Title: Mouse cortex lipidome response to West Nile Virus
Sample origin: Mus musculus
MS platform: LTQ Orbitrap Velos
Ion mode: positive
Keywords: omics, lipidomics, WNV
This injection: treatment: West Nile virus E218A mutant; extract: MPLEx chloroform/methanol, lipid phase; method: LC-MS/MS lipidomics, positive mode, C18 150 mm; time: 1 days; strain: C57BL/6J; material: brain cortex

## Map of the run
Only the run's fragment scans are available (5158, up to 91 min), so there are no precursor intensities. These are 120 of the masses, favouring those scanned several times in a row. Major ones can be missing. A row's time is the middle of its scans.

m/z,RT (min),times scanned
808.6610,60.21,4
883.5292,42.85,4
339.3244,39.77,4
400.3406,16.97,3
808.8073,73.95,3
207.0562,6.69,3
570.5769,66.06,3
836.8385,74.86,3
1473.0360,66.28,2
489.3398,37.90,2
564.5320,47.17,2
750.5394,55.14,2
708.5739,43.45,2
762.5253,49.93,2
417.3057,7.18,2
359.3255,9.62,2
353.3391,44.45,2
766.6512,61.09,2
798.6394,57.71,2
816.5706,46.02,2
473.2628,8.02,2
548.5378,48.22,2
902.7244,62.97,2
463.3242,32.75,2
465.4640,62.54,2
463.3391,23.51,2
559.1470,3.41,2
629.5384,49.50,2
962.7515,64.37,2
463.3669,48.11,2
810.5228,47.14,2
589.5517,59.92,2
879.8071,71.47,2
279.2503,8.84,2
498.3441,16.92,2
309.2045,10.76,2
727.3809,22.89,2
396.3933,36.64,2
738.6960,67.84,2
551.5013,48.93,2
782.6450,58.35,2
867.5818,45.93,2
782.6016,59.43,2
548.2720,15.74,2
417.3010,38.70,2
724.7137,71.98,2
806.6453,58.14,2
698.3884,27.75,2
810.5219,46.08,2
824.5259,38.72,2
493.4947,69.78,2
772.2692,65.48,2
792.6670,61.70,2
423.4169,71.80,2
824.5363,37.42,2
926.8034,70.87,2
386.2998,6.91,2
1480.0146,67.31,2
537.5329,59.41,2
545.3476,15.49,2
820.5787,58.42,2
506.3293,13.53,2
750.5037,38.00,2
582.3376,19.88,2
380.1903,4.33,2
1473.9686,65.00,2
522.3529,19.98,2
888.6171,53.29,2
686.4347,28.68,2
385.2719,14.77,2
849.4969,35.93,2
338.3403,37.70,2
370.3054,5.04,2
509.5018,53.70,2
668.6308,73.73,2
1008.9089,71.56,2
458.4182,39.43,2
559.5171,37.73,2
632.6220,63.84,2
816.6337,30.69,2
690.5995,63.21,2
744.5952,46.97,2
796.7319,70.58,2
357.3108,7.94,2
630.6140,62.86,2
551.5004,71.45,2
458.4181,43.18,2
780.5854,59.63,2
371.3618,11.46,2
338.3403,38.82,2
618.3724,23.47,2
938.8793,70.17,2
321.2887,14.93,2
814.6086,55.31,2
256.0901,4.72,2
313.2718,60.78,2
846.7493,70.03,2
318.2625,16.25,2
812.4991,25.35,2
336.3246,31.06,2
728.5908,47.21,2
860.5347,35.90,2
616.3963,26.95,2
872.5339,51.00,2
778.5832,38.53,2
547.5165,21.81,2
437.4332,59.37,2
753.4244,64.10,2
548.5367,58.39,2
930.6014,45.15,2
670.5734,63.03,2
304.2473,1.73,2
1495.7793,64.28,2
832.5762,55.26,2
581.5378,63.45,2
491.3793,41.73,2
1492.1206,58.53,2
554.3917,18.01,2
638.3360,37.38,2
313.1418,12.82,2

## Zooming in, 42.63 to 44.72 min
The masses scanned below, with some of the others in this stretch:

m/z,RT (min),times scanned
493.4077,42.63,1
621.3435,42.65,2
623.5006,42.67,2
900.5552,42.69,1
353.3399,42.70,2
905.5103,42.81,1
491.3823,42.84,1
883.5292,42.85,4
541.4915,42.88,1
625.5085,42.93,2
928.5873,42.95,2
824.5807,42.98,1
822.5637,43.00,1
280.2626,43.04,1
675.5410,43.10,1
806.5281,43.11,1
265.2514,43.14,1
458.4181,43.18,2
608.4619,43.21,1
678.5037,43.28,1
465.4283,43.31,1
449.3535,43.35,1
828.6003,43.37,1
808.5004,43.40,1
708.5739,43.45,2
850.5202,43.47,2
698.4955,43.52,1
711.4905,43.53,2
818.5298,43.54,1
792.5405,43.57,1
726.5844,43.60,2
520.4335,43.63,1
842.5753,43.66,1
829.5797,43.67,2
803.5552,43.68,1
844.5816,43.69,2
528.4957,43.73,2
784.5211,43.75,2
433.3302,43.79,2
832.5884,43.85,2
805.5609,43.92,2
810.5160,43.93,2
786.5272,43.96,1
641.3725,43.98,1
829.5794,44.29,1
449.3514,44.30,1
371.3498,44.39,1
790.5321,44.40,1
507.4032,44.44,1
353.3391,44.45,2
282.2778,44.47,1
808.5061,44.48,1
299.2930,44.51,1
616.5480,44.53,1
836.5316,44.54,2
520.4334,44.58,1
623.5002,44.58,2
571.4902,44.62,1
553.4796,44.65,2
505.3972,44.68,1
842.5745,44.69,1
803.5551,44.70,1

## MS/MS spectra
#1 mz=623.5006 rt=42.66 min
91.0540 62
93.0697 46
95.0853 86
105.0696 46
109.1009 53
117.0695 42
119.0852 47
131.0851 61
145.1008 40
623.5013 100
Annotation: Likely formula C41H68O5 ([M+H-H2O]+, ion C41H67O4+).
Peak assignments:
- 623.5013 C41H67O4+ (precursor)
- 145.1008 C11H13+
- 131.0851 C10H11+
- 119.0852 C9H11+
- 117.0695 C9H9+
- 109.1009 C8H13+
- 105.0696 C8H9+
- 95.0853 C7H11+
- 93.0697 C7H9+
- 91.0540 C7H7+

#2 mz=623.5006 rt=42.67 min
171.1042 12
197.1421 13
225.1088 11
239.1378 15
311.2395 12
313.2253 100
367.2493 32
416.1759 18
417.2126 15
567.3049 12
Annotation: Composition C41H67O4+; not identified further. A better scan would help confirm this. Some main peaks are unassigned, so the spectrum may be mixed.

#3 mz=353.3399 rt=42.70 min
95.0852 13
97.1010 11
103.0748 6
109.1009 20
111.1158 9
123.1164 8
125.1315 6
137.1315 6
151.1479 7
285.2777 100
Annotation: Likely formula C23H44O2 ([M+H]+, ion C23H45O2+).
Peak assignments:
- 285.2777 C18H37O2+
- 151.1479 C11H19+
- 137.1315 C10H17+
- 125.1315 C9H17+
- 123.1164 C9H15+
- 111.1158 C8H15+
- 109.1009 C8H13+
- 103.0748 C5H11O2+
- 97.1010 C7H13+
- 95.0852 C7H11+

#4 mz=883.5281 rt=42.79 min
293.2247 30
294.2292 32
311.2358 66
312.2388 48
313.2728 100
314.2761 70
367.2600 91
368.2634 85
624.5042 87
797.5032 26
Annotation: [M+H]+ of PI 38:6, C47H79O13P.
Peak assignments:
- 367.2600 C18H40O5P+
- 313.2728 C19H37O3+
- 311.2358 C22H31O+

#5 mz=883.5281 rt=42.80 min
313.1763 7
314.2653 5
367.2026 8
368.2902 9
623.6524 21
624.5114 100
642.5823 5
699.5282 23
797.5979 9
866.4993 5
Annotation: [M+H]+ of PI 38:6, C47H79O13P. This ion alone may not settle the call.
Peak assignments:
- 699.5282 C40H76O7P+
- 624.5114 C41H68O4+•
- 367.2026 C20H32O4P+
- 313.1763 C13H30O6P+

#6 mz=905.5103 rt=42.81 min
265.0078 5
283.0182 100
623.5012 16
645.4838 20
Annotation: Elutes with scan 4, and together they fit one molecule, C47H79O13P, as [M+H]+ there and [M+Na]+ here. [M+Na]+ of PI 38:6, C47H79O13P.
Peak assignments:
- 283.0182 C6H13NaO9P+
- 265.0078 C6H11NaO8P+

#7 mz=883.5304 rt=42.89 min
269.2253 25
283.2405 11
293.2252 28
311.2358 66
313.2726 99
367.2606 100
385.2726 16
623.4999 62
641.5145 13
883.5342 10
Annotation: [M+H]+ of PI 38:6, C47H79O13P.
Peak assignments:
- 883.5342 C47H80O13P+ (precursor)
- 641.5145 C41H69O5+
- 385.2726 C25H37O3+
- 313.2726 C19H37O3+
- 311.2358 C22H31O+
- 293.2252 C22H29+
- 283.2405 C21H31+
- 269.2253 C20H29+

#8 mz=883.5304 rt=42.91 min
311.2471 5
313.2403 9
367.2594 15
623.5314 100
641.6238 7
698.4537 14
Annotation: Likely the lipid PI 38:6 (C47H79O13P, [M+H]+). A better scan would help confirm this.
Peak assignments:
- 367.2594 C18H40O5P+

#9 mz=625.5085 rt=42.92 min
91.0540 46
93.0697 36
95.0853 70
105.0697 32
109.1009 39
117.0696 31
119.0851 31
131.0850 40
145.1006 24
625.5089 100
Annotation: Small ions: 145.1006 C11H13+, 131.0850 C10H11+, 119.0851 C9H11+, 117.0696 C9H9+, 109.1009 C8H13+, 105.0697 C8H9+, 95.0853 C7H11+, 93.0697 C7H9+, 91.0540 C7H7+. Commonly read as 91.0540 (benzyl or tropylium), though other structures fit. Formula: undetermined. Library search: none.

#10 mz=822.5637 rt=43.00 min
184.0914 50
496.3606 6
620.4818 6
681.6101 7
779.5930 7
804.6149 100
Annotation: Ion formula probably C46H81NO9P+. A better scan would help confirm this. Some main peaks are unassigned, so the spectrum may be mixed.

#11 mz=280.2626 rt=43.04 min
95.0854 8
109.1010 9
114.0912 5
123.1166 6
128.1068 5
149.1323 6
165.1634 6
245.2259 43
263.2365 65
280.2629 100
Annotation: Composition C18H34NO+; not identified further. Likely class: Fatty Acyls.
Peak assignments:
- 280.2629 C18H34NO+ (precursor)
- 263.2365 C18H31O+
- 245.2259 C18H29+
- 165.1634 C12H21+
- 149.1323 C11H17+
- 128.1068 C7H14NO+
- 123.1166 C9H15+
- 114.0912 C6H12NO+
- 109.1010 C8H13+
- 95.0854 C7H11+

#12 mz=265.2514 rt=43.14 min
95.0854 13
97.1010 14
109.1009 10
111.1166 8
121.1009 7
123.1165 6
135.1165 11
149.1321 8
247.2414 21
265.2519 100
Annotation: Composition C18H33O+; not identified further. Likely class: Fatty Acyls.
Peak assignments:
- 265.2519 C18H33O+ (precursor)
- 247.2414 C18H31+
- 149.1321 C11H17+
- 135.1165 C10H15+
- 123.1165 C9H15+
- 121.1009 C9H13+
- 111.1166 C8H15+
- 109.1009 C8H13+
- 97.1010 C7H13+
- 95.0854 C7H11+

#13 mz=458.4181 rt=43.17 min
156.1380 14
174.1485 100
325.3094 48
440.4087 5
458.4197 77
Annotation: Likely formula C27H55NO4 ([M+H]+, ion C27H56NO4+).
Peak assignments:
- 458.4197 C27H56NO4+ (precursor)
- 440.4087 C27H54NO3+
- 325.3094 C21H41O2+
- 174.1485 C9H20NO2+
- 156.1380 C9H18NO+
Ranked candidates for C27H55NO4 [M+H]+:
- CCCCCCCCCCCCCCCCCC(=O)OC(C)CN(CC(C)O)CC(C)O (in silico): 10%
- other: 90%

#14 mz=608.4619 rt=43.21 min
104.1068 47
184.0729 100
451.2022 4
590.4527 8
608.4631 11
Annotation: Fragments are those of a lysophosphatidylcholine. Mass fits LPC 24:0, C32H66NO7P, as [M+H]+. The spectrum gives chain length, not branching or attachment site.
Peak assignments:
- 608.4631 C32H67NO7P+ (precursor)
- 590.4527 C32H65NO6P+
- 184.0729 C5H15NO4P+
- 104.1068 C5H14NO+

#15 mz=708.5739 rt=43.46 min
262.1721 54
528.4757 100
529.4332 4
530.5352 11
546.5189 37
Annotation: A weak lead: HexCer 36:2;O2, C42H79NO8, [M+H-H2O]+. A better scan would help confirm this.
Peak assignments:
- 528.4757 C35H62NO2+
- 262.1721 C20H22+•

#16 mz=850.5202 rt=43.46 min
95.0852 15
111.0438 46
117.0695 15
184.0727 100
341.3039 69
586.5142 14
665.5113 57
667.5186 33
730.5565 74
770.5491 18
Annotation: Small ions: 117.0695 C9H9+, 95.0852 C7H11+. Formula: undetermined. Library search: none.

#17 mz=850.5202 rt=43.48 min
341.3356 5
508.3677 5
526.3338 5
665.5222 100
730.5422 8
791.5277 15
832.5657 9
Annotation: Ion formula probably C46H77NO11P+.

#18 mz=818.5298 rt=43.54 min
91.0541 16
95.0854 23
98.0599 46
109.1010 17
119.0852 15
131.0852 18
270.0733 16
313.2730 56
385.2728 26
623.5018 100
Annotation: Ion formula probably C46H77NO9P+. This ion alone may not settle the call.
Peak assignments:
- 385.2728 C25H37O3+
- 313.2730 C19H37O3+
- 270.0733 C8H17NO7P+
- 131.0852 C10H11+
- 119.0852 C9H11+
- 109.1010 C8H13+
- 98.0599 C5H8NO+
- 95.0854 C7H11+
- 91.0541 C7H7+

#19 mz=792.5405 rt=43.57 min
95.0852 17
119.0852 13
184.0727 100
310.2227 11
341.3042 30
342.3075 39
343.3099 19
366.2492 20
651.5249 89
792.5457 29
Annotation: Ion formula probably C45H77NO8P+. What was isolated is the M+2 isotope of that ion.

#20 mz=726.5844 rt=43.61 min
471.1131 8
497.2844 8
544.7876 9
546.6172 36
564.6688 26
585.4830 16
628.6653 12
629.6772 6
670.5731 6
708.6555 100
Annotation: Composition C42H80NO8+; not identified further. A better scan would help confirm this. Some main peaks are unassigned, so the spectrum may be mixed.

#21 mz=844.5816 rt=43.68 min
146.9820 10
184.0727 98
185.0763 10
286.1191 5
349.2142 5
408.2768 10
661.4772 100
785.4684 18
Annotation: Ion formula probably C49H83NO8P+.
Peak assignments:
- 661.4772 C36H70O8P+
- 286.1191 C13H21NO4P+
- 184.0727 C5H15NO4P+

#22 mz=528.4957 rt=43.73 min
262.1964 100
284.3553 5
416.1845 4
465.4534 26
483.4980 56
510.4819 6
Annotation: Ion formula probably C32H66NO4+.

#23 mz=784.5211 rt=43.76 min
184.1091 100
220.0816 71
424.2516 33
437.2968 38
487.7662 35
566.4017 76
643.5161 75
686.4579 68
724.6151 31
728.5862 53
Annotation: Ion formula probably C48H70N3O6+. This ion alone may not settle the call.
Peak assignments:
- 686.4579 C47H60NO3+
- 643.5161 C43H67N2O2+
- 424.2516 C29H32N2O+•
- 220.0816 C8H14NO6+

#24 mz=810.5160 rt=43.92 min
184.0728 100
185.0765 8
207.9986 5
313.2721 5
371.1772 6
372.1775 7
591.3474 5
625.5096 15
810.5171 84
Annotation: Likely the lipid PS 38:6 (C44H74NO10P, [M+H]+). What was isolated is the M+2 isotope of that ion.

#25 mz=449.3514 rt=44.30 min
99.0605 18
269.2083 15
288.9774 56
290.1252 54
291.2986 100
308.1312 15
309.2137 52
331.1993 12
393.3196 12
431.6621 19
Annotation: Formula: undetermined. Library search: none.

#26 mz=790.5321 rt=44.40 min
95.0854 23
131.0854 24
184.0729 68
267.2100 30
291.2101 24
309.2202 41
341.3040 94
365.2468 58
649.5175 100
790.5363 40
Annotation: Ion formula probably C45H77NO8P+.
Peak assignments:
- 790.5363 C45H77NO8P+ (precursor)
- 649.5175 C43H69O4+
- 365.2468 C25H33O2+
- 341.3040 C21H41O3+
- 309.2202 C22H29O+
- 291.2101 C22H27+
- 267.2100 C20H27+
- 184.0729 C5H15NO4P+
- 131.0854 C10H11+
- 95.0854 C7H11+

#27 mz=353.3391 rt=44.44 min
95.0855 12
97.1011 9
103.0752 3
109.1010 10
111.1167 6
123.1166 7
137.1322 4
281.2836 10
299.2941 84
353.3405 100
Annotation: Ion formula probably C23H45O2+.
Peak assignments:
- 353.3405 C23H45O2+ (precursor)
- 299.2941 C19H39O2+
- 281.2836 C19H37O+
- 137.1322 C10H17+
- 123.1166 C9H15+
- 111.1167 C8H15+
- 109.1010 C8H13+
- 103.0752 C5H11O2+
- 97.1011 C7H13+
- 95.0855 C7H11+

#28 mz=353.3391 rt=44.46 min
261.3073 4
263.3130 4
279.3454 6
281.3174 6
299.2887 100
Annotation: Ion formula probably C23H45O2+. A better scan would help confirm this. Some main peaks are unassigned, so the spectrum may be mixed.

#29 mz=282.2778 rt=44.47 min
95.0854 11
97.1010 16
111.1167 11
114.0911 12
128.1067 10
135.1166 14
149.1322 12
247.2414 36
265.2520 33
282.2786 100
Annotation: A weak lead: FA 18:1 amide, C18H35NO, [M+H]+.
Peak assignments:
- 282.2786 C18H36NO+ (precursor)
- 265.2520 C18H33O+
- 247.2414 C18H31+
- 149.1322 C11H17+
- 135.1166 C10H15+
- 128.1067 C7H14NO+
- 114.0911 C6H12NO+
- 111.1167 C8H15+
- 97.1010 C7H13+
- 95.0854 C7H11+

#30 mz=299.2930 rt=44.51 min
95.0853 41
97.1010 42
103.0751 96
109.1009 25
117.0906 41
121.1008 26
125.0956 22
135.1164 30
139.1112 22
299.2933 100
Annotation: Composition C19H39O2+; not identified further. Likely class: Fatty Acyls.
Peak assignments:
- 299.2933 C19H39O2+ (precursor)
- 139.1112 C9H15O+
- 135.1164 C10H15+
- 125.0956 C8H13O+
- 121.1008 C9H13+
- 117.0906 C6H13O2+
- 109.1009 C8H13+
- 103.0751 C5H11O2+
- 97.1010 C7H13+
- 95.0853 C7H11+

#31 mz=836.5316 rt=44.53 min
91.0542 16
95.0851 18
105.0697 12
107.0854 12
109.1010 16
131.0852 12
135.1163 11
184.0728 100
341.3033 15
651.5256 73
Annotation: Small ions: 135.1163 C10H15+, 131.0852 C10H11+, 109.1010 C8H13+, 107.0854 C8H11+, 105.0697 C8H9+, 95.0851 C7H11+, 91.0542 C7H7+. Commonly read as 91.0542 (benzyl or tropylium), though other structures fit. Formula: undetermined. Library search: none.

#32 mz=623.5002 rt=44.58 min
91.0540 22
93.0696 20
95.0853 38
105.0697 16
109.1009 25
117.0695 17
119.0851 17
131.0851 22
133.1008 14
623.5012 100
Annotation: Likely formula C41H68O5 ([M+H-H2O]+, ion C41H67O4+). Likely class: Glycerolipids.
Peak assignments:
- 623.5012 C41H67O4+ (precursor)
- 133.1008 C10H13+
- 131.0851 C10H11+
- 119.0851 C9H11+
- 117.0695 C9H9+
- 109.1009 C8H13+
- 105.0697 C8H9+
- 95.0853 C7H11+
- 93.0696 C7H9+
- 91.0540 C7H7+

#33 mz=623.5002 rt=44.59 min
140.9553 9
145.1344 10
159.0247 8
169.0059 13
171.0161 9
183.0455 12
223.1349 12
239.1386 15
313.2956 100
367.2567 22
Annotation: Ion formula probably C41H67O4+. A better scan would help confirm this. Some main peaks are unassigned, so the spectrum may be mixed.

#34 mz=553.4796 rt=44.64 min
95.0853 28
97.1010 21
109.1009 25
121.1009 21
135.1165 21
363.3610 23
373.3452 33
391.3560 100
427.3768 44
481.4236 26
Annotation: Ion formula probably C34H65O5+.
Peak assignments:
- 481.4236 C30H57O4+
- 427.3768 C26H51O4+
- 391.3560 C26H47O2+
- 363.3610 C25H47O+
- 135.1165 C10H15+
- 121.1009 C9H13+
- 109.1009 C8H13+
- 97.1010 C7H13+
- 95.0853 C7H11+

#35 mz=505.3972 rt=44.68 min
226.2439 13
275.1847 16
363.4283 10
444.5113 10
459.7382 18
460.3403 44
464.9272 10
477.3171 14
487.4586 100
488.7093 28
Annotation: Ion formula probably C30H53N2O4+. A better scan would help confirm this.

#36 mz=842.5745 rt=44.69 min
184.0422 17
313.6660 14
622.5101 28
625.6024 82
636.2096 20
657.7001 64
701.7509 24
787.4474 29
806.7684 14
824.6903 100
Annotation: Ion formula probably C50H76N5O6+. This ion alone may not settle the call. Some main peaks are unassigned, so the spectrum may be mixed.

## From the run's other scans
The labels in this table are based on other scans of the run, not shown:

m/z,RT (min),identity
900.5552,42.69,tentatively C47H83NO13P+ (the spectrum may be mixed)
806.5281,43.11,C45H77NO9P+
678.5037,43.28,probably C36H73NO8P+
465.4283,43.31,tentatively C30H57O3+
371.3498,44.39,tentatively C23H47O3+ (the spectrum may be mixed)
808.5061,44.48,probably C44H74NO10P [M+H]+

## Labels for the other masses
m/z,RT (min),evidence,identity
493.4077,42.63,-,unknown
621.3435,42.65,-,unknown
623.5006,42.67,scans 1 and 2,probably C41H68O5 [M+H-H2O]+
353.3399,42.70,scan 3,probably C23H44O2 [M+H]+
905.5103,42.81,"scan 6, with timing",probably [M+Na]+ of the molecule that gives 883.5292 (PI 38:6)
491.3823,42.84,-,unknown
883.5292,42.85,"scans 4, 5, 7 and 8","PI 38:6, C47H79O13P [M+H]+"
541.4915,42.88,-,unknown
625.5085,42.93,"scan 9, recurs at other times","unknown (perhaps background, or a peak's tail)"
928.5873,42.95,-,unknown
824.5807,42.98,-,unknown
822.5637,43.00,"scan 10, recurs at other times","tentatively C46H81NO9P+ (the spectrum may be mixed) (perhaps background, or a peak's tail)"
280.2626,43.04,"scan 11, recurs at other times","C18H34NO+ (perhaps background, or a peak's tail)"
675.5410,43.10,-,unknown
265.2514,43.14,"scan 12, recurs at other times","C18H33O+ (perhaps background, or a peak's tail)"
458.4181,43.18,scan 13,probably C27H55NO4 [M+H]+
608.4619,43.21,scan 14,"LPC 24:0, C32H66NO7P [M+H]+"
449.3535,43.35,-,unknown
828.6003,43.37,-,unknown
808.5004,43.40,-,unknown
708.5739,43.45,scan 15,"tentatively HexCer 36:2;O2, C42H79NO8 [M+H-H2O]+"
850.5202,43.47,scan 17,tentatively C46H77NO11P+
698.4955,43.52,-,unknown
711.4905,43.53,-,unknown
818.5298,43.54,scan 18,tentatively C46H77NO9P+
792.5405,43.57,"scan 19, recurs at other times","perhaps an isotope peak of C45H77NO8P+ (perhaps background, or a peak's tail)"
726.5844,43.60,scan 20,probably C42H80NO8+ (the spectrum may be mixed)
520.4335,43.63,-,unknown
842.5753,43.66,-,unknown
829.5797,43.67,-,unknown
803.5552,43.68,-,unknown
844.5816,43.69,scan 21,tentatively C49H83NO8P+
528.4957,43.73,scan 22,tentatively C32H66NO4+
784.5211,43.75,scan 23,tentatively C48H70N3O6+
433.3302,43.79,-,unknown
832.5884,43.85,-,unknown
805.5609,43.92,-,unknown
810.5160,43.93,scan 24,perhaps an isotope peak of C44H75NO10P+
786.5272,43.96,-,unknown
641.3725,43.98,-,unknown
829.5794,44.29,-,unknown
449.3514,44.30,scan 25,unknown
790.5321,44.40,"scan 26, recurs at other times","tentatively C45H77NO8P+ (perhaps background, or a peak's tail)"
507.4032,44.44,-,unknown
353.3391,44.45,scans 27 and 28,tentatively C23H45O2+
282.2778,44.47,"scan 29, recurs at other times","tentatively FA 18:1 amide, C18H35NO [M+H]+, usually a lab contaminant (perhaps background, or a peak's tail)"
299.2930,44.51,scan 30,C19H39O2+
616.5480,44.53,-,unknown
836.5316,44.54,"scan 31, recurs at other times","unknown (perhaps background, or a peak's tail)"
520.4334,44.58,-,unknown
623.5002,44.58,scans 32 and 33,probably C41H68O5 [M+H-H2O]+
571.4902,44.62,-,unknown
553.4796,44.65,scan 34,tentatively C34H65O5+
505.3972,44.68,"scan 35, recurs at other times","tentatively C30H53N2O4+ (perhaps background, or a peak's tail)"
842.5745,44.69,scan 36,tentatively C50H76N5O6+ (the spectrum may be mixed)
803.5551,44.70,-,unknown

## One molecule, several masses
- At 42.85 min, 2 masses probably come from one molecule, PI 38:6 (C47H79O13P): 883.5292 [M+H]+ and 905.5103 [M+Na]+.